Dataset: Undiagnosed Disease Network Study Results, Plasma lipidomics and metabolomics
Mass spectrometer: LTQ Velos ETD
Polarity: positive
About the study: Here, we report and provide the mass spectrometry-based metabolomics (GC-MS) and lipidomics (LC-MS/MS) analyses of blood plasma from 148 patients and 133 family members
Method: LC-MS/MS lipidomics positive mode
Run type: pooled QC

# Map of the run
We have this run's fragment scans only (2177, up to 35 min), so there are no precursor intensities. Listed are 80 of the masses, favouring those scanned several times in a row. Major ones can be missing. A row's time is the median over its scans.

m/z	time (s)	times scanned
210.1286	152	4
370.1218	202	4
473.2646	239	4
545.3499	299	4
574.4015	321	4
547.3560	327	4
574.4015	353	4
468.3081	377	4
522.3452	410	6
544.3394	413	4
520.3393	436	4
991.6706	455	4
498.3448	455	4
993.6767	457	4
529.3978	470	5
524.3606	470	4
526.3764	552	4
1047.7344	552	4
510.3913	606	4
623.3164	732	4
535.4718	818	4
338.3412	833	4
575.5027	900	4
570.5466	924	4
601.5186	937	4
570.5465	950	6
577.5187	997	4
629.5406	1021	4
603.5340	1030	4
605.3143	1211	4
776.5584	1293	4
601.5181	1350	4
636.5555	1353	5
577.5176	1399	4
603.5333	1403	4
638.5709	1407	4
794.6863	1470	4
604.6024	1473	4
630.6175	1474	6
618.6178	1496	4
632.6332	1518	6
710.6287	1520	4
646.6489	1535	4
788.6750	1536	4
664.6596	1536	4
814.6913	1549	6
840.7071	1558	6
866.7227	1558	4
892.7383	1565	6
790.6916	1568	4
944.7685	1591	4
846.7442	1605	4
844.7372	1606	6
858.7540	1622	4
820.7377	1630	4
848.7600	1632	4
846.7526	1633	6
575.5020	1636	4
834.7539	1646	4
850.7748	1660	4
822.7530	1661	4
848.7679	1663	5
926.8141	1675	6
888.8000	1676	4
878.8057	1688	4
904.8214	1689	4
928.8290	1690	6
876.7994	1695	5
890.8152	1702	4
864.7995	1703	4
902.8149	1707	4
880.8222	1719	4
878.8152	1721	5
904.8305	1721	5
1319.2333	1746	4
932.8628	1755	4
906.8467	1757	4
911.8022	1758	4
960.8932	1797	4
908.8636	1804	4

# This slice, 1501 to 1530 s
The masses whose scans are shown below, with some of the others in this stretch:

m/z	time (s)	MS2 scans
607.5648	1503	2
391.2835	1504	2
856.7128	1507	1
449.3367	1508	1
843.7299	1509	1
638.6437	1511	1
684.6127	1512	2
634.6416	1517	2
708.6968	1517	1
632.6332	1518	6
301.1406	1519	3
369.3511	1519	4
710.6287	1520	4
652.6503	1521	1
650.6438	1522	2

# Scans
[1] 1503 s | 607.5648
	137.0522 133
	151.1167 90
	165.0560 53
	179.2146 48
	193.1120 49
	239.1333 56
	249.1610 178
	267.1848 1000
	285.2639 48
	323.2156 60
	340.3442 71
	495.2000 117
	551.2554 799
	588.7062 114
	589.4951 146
Best ion formula, uncertain: C39H75O4+. A better scan would help confirm this. Much of the strong signal is not assigned to this ion.

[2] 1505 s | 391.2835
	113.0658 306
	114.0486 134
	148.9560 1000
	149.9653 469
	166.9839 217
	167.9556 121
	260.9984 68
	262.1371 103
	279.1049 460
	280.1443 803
The ion is C24H39O4+. A better scan would help confirm this. Much of the strong signal is not assigned to this ion.

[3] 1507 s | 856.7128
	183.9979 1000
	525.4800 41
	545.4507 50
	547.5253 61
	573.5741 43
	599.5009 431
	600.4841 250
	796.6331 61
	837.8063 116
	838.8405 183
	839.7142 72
Best ion formula, uncertain: C50H99NO7P+. A better scan would help confirm this. Much of the strong signal is not assigned to this ion.

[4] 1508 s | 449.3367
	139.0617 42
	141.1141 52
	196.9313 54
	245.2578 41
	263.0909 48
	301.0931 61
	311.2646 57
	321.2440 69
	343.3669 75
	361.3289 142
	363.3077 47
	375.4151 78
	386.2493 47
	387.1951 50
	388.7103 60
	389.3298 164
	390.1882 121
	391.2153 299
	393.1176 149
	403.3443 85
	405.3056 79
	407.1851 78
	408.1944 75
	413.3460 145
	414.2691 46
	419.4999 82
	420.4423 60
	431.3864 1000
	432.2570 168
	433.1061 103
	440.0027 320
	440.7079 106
Best ion formula, uncertain: C26H45N2O4+. A better scan would help confirm this. Much of the strong signal is not assigned to this ion.

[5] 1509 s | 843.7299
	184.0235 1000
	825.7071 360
The ion is C49H100N2O6P+. A better scan would help confirm this.

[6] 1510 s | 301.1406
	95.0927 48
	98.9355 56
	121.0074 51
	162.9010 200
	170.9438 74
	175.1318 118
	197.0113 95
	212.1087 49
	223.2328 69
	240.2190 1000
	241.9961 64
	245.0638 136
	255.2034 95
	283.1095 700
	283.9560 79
Best ion formula, uncertain: C16H22NaO4+. A better scan would help confirm this. Much of the strong signal is not assigned to this ion.

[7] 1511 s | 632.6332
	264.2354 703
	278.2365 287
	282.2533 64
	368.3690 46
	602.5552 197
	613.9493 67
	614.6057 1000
Best ion formula, uncertain: C42H82NO2+. A better scan would help confirm this. Much of the strong signal is not assigned to this ion.

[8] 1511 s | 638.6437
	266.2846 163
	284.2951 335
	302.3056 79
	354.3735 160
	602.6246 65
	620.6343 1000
Likely the lipid Cer 41:0;O2 (C41H83NO3, [M+H]+). Estimated probability 0.82.
Fragment ions:
620.6343 C41H82NO2+
602.6246 C41H80NO+
354.3735 C23H48NO+
302.3056 C18H40NO2+
284.2951 C18H38NO+
266.2846 C18H36N+

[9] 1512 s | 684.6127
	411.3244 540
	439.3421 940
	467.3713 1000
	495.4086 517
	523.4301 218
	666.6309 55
The ion is C41H82NO6+. A better scan would help confirm this. Much of the strong signal is not assigned to this ion.

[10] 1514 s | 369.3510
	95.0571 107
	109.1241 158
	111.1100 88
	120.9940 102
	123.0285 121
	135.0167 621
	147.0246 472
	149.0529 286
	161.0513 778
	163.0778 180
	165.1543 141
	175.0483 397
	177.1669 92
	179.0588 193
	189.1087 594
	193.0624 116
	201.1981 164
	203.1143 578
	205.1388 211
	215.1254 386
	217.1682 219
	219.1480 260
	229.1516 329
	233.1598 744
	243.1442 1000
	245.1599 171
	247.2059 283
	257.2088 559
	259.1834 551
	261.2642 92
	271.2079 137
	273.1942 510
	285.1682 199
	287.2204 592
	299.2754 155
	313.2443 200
The ion is C27H45+. A better scan would help confirm this. Much of the strong signal is not assigned to this ion.

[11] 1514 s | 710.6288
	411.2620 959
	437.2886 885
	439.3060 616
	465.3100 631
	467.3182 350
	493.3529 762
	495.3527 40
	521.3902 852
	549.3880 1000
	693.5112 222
The ion is C43H84NO6+. A better scan would help confirm this. Much of the strong signal is not assigned to this ion.

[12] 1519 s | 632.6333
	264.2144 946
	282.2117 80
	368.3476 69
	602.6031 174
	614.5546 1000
Best ion formula, uncertain: C42H82NO2+. A better scan would help confirm this. Much of the strong signal is not assigned to this ion.

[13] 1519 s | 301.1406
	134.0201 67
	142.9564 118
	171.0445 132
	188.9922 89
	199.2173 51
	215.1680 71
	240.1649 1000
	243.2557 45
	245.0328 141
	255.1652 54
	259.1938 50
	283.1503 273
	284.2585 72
Best ion formula, uncertain: C16H22NaO4+. A better scan would help confirm this. Much of the strong signal is not assigned to this ion.

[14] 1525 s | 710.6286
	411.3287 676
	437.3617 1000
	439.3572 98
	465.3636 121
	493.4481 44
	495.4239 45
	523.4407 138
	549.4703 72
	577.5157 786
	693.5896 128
Best ion formula, uncertain: C43H84NO6+.

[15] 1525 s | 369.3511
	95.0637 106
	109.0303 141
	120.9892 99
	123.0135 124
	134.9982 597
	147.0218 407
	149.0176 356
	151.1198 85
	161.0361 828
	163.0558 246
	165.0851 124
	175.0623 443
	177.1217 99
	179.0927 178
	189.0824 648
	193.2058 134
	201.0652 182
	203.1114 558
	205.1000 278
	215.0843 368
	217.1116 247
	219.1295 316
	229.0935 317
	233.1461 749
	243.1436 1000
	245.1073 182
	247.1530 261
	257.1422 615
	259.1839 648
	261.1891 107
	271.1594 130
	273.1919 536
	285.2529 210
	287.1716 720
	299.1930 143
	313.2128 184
The ion is C27H45+. A better scan would help confirm this. Much of the strong signal is not assigned to this ion.

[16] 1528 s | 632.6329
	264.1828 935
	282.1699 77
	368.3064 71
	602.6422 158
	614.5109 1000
Likely inorganic or metal-containing ion. Estimated probability 0.80.

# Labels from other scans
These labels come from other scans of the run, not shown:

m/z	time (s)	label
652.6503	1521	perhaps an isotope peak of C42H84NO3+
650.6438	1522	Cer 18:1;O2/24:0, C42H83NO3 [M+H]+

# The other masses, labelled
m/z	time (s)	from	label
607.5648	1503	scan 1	tentatively C39H75O4+ (the spectrum may be mixed)
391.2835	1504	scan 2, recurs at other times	probably C24H39O4+ (the spectrum may be mixed) (perhaps background, or a peak's tail)
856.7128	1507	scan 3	tentatively C50H99NO7P+ (the spectrum may be mixed)
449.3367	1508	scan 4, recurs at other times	tentatively C26H45N2O4+ (the spectrum may be mixed) (perhaps background, or a peak's tail)
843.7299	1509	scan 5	probably C49H100N2O6P+
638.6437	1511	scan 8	likely Cer 41:0;O2, C41H83NO3 [M+H]+
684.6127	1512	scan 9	probably C41H82NO6+ (the spectrum may be mixed)
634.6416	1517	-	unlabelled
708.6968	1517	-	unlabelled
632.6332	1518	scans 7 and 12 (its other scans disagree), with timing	probably [M+H-H2O]+ of the molecule that gives 650.6438 (Cer 18:1;O2/24:0)
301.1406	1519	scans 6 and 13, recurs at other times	tentatively C16H22NaO4+ (the spectrum may be mixed) (perhaps background, or a peak's tail)
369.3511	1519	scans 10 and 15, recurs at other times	probably C27H45+ (the spectrum may be mixed) (perhaps background, or a peak's tail)
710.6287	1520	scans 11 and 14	probably C43H84NO6+ (the spectrum may be mixed)

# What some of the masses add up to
- At 1522 s, 2 masses probably come from one molecule, Cer 18:1;O2/24:0 (C42H83NO3): 650.6438 [M+H]+ and 632.6332 [M+H-H2O]+.